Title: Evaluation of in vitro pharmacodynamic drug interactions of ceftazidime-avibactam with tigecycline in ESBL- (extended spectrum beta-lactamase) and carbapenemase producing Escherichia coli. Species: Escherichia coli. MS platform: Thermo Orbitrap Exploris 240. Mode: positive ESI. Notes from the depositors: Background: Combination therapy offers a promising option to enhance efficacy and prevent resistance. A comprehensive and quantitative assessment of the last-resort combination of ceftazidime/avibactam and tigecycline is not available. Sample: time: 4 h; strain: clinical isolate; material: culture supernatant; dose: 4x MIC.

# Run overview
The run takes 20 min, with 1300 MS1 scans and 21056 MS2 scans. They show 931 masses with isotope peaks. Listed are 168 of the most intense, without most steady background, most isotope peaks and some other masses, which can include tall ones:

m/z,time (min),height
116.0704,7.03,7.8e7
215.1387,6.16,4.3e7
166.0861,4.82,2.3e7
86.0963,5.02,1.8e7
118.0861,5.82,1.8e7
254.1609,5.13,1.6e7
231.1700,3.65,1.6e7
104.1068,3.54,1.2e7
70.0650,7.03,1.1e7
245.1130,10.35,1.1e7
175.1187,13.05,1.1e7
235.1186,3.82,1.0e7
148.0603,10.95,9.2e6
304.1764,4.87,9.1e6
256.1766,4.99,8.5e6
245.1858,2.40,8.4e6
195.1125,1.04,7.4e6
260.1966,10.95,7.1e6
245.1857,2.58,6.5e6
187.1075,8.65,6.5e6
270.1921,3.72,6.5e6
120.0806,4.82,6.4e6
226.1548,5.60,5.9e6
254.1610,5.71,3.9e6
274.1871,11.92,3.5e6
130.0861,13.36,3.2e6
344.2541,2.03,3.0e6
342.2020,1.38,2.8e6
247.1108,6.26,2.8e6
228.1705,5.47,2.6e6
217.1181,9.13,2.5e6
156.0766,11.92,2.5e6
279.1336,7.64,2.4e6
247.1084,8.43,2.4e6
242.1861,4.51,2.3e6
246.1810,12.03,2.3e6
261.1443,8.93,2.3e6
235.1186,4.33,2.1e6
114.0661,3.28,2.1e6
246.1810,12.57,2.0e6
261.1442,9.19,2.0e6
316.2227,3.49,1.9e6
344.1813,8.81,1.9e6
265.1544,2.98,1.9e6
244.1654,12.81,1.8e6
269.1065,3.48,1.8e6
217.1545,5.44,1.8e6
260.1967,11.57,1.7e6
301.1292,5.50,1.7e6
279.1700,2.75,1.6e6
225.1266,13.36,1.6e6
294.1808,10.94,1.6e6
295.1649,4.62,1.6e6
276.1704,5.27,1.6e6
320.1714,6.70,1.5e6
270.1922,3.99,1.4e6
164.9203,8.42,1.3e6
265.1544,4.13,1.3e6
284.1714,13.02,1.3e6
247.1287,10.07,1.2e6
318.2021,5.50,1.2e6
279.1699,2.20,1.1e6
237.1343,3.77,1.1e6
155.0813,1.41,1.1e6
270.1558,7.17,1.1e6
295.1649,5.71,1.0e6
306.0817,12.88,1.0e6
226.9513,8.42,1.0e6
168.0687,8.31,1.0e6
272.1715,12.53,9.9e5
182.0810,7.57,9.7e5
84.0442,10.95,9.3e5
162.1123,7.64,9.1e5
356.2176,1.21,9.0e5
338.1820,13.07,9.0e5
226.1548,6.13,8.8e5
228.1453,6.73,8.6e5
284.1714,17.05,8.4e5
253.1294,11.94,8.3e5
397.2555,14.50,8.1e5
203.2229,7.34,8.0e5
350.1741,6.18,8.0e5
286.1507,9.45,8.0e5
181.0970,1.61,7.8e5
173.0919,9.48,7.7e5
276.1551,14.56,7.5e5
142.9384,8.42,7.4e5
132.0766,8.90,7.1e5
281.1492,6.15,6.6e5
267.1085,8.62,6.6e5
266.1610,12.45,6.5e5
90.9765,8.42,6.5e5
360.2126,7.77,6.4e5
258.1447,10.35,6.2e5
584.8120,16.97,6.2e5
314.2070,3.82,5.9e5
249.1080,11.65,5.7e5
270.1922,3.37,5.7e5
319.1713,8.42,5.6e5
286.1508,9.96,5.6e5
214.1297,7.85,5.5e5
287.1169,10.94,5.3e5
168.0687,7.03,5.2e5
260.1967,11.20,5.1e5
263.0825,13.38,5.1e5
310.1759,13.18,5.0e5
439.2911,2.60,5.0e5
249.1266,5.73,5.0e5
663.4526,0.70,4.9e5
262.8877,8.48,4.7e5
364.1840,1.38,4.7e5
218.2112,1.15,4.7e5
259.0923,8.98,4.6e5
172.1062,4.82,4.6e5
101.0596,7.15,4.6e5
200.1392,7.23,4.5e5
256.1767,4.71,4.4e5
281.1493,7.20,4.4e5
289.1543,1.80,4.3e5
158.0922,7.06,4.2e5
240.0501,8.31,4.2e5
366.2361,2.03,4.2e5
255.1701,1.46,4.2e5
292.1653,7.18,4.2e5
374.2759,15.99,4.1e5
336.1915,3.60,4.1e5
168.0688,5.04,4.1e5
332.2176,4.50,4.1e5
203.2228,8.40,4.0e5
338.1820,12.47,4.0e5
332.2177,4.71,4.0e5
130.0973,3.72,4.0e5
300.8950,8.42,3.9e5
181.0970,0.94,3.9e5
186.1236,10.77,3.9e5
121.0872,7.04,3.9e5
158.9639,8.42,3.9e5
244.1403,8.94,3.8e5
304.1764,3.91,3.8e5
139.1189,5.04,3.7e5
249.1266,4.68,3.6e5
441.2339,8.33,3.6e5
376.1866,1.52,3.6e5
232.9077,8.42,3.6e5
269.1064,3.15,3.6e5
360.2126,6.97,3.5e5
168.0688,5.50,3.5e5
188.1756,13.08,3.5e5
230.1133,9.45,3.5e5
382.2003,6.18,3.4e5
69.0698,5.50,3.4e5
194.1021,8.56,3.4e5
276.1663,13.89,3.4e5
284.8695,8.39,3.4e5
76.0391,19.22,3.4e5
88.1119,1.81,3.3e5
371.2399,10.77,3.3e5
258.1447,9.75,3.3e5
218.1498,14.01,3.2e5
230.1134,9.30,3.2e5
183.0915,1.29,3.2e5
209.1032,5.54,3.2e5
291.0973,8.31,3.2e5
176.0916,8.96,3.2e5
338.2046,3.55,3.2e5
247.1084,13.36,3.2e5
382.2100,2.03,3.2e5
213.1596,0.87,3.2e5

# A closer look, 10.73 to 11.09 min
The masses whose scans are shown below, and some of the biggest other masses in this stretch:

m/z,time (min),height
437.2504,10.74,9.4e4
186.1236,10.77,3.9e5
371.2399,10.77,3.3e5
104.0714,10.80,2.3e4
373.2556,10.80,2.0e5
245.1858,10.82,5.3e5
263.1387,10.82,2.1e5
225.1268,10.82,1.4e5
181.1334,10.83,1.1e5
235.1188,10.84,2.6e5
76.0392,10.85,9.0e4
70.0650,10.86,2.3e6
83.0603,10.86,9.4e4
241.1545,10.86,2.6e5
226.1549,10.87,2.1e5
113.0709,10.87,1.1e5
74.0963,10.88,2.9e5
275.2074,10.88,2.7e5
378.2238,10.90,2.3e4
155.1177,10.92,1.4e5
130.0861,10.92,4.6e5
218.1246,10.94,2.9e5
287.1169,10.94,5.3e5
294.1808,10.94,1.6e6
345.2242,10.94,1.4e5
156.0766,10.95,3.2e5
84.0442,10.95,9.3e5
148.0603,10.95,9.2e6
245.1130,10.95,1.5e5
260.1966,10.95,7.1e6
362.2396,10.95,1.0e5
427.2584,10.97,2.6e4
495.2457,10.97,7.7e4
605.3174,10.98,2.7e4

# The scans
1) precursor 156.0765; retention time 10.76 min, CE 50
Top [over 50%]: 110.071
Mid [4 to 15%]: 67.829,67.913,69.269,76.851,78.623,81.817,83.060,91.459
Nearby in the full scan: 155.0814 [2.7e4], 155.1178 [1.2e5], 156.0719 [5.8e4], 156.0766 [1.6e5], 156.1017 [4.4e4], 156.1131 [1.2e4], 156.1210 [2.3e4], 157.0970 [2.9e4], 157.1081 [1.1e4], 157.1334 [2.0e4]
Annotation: C6H10N3O2+; most likely C6H9N3O2 as [M+H]+. No structure assigned.
Ranked candidates for C6H9N3O2 [M+H]+:
  histidine, NC(Cc1c[nH]cn1)C(=O)O: 0.26
  none of these: 0.74
Assigned peaks:
  m/z 83.060 C4H7N2+ loss of C2H3NO2
  m/z 110.071 C5H8N3+ loss of CH2O2

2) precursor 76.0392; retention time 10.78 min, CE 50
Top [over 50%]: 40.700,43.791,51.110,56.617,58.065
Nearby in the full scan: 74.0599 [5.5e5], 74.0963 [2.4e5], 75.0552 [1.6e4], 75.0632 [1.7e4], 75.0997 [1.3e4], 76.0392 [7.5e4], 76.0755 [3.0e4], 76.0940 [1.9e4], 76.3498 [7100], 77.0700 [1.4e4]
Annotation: Tentative composition C2H6NO2+. This scan alone may not settle the call. Much of the strong signal is not assigned to this ion.

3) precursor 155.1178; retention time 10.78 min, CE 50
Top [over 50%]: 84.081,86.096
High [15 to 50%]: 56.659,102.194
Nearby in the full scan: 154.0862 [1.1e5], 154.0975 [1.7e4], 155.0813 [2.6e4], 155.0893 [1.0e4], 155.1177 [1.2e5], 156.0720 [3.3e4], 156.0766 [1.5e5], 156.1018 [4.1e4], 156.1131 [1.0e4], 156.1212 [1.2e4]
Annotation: Ion formula C8H15N2O+; adduct and structure open.
Assigned peaks:
  m/z 84.081 C5H10N+ loss of C3H5NO
  m/z 86.096 C5H12N+ loss of C3H3NO

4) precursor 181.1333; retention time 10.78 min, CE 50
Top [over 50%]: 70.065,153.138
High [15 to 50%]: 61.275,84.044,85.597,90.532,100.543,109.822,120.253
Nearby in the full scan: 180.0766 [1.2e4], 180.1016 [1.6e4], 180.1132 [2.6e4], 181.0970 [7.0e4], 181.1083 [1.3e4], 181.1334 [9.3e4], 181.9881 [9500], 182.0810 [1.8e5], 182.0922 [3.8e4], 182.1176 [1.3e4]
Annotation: Ion formula C10H17N2O+; adduct and structure open.
Assigned peaks:
  m/z 70.065 C4H8N+
  m/z 84.044 C4H6NO+ loss of C6H11N
  m/z 153.138 C9H17N2+ loss of CO

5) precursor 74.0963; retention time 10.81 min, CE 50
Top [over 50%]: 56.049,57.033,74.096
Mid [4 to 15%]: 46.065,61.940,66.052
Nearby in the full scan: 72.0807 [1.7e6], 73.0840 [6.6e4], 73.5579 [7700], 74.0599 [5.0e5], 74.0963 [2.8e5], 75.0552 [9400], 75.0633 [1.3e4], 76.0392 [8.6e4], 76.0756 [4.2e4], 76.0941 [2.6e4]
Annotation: C4H12N+; most likely C4H11N as [M+H]+. No structure assigned. The spectrum may be mixed.

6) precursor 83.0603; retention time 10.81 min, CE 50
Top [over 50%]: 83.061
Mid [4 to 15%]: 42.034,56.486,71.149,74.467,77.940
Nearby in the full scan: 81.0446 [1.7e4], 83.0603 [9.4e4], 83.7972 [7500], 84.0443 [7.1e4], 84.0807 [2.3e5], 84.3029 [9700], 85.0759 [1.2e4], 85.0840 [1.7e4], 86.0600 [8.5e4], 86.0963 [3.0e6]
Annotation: Ion formula C4H7N2+; adduct and structure open. This scan alone may not settle the call.

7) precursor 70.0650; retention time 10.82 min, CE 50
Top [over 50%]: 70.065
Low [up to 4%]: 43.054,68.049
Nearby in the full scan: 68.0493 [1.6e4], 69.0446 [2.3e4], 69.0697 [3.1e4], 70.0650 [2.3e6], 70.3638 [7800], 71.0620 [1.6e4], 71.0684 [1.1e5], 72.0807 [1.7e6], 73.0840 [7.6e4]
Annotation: Ion formula C4H8N+; adduct and structure open.
Assigned peaks:
  m/z 43.054 C3H7+ loss of HCN
  m/z 70.065 C4H8N+ precursor

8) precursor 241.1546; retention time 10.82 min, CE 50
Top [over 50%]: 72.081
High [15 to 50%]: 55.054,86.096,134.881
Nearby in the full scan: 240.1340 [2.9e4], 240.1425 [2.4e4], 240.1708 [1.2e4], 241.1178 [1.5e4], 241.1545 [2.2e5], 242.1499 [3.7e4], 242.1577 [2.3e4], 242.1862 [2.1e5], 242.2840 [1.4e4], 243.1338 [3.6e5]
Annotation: Tentative composition C12H21N2O3+.
Assigned peaks:
  m/z 55.054 C4H7+
  m/z 72.081 C4H10N+
  m/z 86.096 C5H12N+

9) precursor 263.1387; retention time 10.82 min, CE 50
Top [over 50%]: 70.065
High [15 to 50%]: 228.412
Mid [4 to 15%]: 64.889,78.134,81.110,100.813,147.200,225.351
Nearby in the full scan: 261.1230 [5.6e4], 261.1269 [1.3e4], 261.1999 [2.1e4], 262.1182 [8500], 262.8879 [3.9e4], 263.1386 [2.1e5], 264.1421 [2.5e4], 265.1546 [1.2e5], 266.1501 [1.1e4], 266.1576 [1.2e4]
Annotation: Tentative composition C14H19N2O3+.
Ranked candidates for C14H18N2O3 [M+H]+:
  Prolylyphenylalanine, O=C(O)C(Cc1ccccc1)NC(=O)C1CCCN1: 0.17
  none of these: 0.83
Assigned peaks:
  m/z 70.065 C4H8N+

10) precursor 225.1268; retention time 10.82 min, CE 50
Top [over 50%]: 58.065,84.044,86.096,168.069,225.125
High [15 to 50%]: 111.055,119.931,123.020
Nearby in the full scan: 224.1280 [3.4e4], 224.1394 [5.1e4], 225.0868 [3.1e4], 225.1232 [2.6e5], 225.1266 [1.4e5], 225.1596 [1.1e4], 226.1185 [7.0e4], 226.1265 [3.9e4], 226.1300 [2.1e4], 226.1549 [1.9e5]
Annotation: Ion formula C8H21N2O3S+; adduct and structure open. Likely class: Organic sulfonic acids and derivatives. This scan alone may not settle the call. The spectrum may be mixed.
Assigned peaks:
  m/z 58.065 C3H8N+
  m/z 84.044 C4H6NO+
  m/z 86.096 C5H12N+
  m/z 111.055 C5H7N2O+
  m/z 168.069 C5H14NO3S+ loss of C3H7N
  m/z 225.125 C8H21N2O3S+ precursor

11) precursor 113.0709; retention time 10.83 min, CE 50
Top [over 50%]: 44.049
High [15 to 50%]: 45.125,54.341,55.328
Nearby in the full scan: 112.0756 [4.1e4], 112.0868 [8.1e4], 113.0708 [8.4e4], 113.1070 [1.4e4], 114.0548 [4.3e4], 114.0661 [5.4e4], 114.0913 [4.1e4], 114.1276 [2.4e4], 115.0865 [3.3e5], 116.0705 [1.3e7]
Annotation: Ion formula C5H9N2O+; adduct and structure open. This scan alone may not settle the call.

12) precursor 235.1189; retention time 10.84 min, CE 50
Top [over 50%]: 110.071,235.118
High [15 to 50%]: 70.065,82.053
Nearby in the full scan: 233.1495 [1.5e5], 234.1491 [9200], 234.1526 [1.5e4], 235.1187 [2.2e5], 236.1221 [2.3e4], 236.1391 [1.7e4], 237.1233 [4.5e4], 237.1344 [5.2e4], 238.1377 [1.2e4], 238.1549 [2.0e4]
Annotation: Likely Cyclo(his-pro), O=C1C(Cc2cnc[nH]2)N=C(O)C2CCCN12 (C11H14N4O2, [M+H]+). Likely class: Carboxylic acids and derivatives.
Ranked candidates for C11H14N4O2 [M+H]+:
  Cyclo(his-pro), O=C1C(Cc2cnc[nH]2)N=C(O)C2CCCN12: 0.85
  none of these: 0.15
Assigned peaks:
  m/z 70.065 C4H8N+ pyrrolinium (proline/pyrrolidine immonium)
  m/z 110.071 C5H8N3+ histidine immonium
  m/z 235.118 C11H15N4O2+ precursor

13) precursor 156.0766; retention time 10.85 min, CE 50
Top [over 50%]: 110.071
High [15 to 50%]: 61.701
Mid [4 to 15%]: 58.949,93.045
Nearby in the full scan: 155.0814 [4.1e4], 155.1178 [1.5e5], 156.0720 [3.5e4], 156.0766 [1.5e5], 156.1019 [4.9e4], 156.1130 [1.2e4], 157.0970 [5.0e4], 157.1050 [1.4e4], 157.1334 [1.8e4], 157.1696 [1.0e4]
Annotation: C6H10N3O2+; most likely C6H9N3O2 as [M+H]+. No structure assigned.
Ranked candidates for C6H9N3O2 [M+H]+:
  histidine, NC(Cc1c[nH]cn1)C(=O)O: 0.26
  Cc1ncc(N)n1CC(=O)O (in silico): 0.03
  none of these: 0.71
Assigned peaks:
  m/z 93.045 C5H5N2+ loss of CH5NO2
  m/z 110.071 C5H8N3+ loss of CH2O2

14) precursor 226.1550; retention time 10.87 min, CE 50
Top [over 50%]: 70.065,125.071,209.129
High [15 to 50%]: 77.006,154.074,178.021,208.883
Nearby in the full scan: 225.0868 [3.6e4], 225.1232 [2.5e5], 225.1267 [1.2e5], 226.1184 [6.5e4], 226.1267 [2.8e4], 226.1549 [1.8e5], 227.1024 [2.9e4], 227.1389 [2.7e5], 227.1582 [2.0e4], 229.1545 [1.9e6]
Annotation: C11H20N3O2+; most likely C11H19N3O2 as [M+H]+. No structure assigned. Likely class: Carboxylic acids and derivatives.
Assigned peaks:
  m/z 70.065 C4H8N+
  m/z 125.071 C6H9N2O+
  m/z 154.074 C7H10N2O2+•
  m/z 209.129 C11H17N2O2+ loss of NH3

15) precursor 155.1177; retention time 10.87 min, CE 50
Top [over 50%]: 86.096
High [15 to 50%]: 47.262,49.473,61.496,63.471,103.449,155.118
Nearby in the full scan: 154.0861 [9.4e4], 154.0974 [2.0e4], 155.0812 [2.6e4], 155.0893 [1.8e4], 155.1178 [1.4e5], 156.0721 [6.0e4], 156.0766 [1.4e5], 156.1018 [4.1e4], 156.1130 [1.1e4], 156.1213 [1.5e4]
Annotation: Ion formula C8H15N2O+; adduct and structure open. This scan alone may not settle the call. Much of the strong signal is not assigned to this ion.

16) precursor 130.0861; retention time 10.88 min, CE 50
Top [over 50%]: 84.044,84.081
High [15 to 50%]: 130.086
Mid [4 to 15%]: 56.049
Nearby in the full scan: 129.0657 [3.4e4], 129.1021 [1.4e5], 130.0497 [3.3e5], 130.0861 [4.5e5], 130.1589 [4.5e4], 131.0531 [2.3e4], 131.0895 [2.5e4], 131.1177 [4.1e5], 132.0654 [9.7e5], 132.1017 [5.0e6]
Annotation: [M+H]+ of C6H11NO2; best candidate, uncertain: Pipecolic acid, O=C(O)C1CCCCN1.
Ranked candidates for C6H11NO2 [M+H]+:
  Pipecolic acid, O=C(O)C1CCCCN1: 0.70
  none of these: 0.30
Assigned peaks:
  m/z 56.049 C3H6N+ loss of C3H6O2
  m/z 84.044 C4H6NO+ loss of C2H6O
  m/z 84.081 C5H10N+ loss of CH2O2
  m/z 130.086 C6H12NO2+ precursor

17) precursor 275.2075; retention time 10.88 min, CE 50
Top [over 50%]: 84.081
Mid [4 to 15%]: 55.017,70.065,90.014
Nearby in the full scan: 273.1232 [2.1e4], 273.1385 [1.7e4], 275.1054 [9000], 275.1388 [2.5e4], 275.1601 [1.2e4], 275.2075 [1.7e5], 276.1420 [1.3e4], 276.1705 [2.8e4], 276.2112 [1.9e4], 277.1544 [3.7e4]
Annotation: Tentative composition C12H27N4O3+.
Assigned peaks:
  m/z 70.065 C4H8N+
  m/z 84.081 C5H10N+

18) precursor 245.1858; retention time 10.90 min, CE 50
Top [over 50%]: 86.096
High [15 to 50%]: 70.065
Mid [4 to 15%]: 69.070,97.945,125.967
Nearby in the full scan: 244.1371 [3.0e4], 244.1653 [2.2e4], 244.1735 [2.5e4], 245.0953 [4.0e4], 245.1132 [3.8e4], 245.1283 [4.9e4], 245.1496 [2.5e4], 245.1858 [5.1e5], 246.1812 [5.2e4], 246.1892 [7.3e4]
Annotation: Tentatively H-Leu-Ile-OH, CCC(C)C(NC(=O)C(N)CC(C)C)C(=O)O or a related isomer (C12H24N2O3, [M+H]+).
Assigned peaks:
  m/z 69.070 C5H9+
  m/z 70.065 C4H8N+
  m/z 86.096 C5H12N+

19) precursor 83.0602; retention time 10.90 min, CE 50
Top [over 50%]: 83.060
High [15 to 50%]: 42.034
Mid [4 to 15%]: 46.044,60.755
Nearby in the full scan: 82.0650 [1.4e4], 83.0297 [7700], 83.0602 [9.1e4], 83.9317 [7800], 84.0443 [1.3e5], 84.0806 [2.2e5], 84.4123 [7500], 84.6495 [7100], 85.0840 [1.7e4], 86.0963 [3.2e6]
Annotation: Ion formula C4H7N2+; adduct and structure open.
Assigned peaks:
  m/z 42.034 C2H4N+ loss of C2H3N
  m/z 83.060 C4H7N2+ precursor

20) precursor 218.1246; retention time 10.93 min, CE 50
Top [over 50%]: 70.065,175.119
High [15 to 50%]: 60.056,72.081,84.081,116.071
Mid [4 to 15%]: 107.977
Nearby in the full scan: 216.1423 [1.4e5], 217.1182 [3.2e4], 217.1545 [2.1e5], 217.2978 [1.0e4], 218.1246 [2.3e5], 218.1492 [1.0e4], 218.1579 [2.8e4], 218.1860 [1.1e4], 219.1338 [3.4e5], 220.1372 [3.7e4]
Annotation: C7H16N5O3+; most likely C7H15N5O3 as [M+H]+. No structure assigned. Likely class: Carboxylic acids and derivatives.
Ranked candidates for C7H15N5O3 [M+H]+:
  carbamoyl 2-amino-5-(diaminomethylideneamino)pentanoate, NC(=O)OC(=O)C(N)CCCN=C(N)N: 0.13
  NC(=O)NC(CCCN=C(N)N)C(=O)O: 0.09
  none of these: 0.78
Assigned peaks:
  m/z 70.065 C4H8N+
  m/z 72.081 C4H10N+
  m/z 84.081 C5H10N+
  m/z 116.071 C5H10NO2+
  m/z 175.119 C6H15N4O2+ loss of HNCO

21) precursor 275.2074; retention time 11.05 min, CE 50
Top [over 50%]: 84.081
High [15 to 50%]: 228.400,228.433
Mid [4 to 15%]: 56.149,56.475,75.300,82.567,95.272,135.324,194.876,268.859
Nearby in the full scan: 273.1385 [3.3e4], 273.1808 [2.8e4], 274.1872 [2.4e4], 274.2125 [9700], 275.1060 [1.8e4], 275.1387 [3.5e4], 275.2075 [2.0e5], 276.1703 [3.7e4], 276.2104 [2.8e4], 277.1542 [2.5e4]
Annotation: Tentative composition C12H27N4O3+. Likely class: Carboxylic acids and derivatives.
Assigned peaks:
  m/z 84.081 C5H10N+

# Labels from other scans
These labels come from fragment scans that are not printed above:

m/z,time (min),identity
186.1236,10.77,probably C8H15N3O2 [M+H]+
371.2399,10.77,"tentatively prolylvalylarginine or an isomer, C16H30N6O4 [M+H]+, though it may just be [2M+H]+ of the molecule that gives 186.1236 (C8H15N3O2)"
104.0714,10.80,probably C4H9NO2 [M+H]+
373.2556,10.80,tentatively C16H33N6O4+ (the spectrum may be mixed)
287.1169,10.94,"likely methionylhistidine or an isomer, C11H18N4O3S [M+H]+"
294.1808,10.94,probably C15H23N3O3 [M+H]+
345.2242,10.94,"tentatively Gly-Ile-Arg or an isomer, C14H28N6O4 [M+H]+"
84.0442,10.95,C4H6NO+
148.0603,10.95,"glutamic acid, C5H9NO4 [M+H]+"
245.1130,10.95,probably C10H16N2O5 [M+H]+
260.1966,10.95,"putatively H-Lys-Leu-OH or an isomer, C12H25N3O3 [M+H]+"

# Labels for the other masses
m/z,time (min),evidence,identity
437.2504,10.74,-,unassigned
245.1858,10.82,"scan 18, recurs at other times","tentatively H-Leu-Ile-OH or an isomer, C12H24N2O3 [M+H]+ (perhaps background, or a peak's tail)"
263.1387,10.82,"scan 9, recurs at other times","tentatively C14H19N2O3+ (perhaps background, or a peak's tail)"
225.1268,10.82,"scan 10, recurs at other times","probably C8H21N2O3S+ (the spectrum may be mixed) (perhaps background, or a peak's tail)"
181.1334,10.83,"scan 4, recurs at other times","C10H17N2O+ (perhaps background, or a peak's tail)"
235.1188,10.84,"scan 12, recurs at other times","likely Cyclo(his-pro), C11H14N4O2 [M+H]+ (perhaps background, or a peak's tail)"
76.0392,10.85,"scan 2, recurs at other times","tentatively C2H6NO2+ (the spectrum may be mixed) (perhaps background, or a peak's tail)"
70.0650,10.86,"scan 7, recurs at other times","C4H8N+ (perhaps background, or a peak's tail)"
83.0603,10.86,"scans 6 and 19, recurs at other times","probably C4H7N2+ (perhaps background, or a peak's tail)"
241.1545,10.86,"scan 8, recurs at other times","tentatively C12H21N2O3+ (perhaps background, or a peak's tail)"
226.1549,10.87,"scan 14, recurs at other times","probably C11H19N3O2 [M+H]+ (perhaps background, or a peak's tail)"
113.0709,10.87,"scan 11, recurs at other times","probably C5H9N2O+ (perhaps background, or a peak's tail)"
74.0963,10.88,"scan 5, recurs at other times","probably C4H11N [M+H]+ (the spectrum may be mixed) (perhaps background, or a peak's tail)"
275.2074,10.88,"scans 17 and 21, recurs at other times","tentatively C12H27N4O3+ (perhaps background, or a peak's tail)"
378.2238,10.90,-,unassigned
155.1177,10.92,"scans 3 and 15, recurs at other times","C8H15N2O+ (perhaps background, or a peak's tail)"
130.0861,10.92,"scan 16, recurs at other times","tentatively Pipecolic acid, C6H11NO2 [M+H]+ (perhaps background, or a peak's tail)"
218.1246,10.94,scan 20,probably C7H15N5O3 [M+H]+
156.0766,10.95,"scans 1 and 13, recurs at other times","probably C6H9N3O2 [M+H]+ (perhaps background, or a peak's tail)"
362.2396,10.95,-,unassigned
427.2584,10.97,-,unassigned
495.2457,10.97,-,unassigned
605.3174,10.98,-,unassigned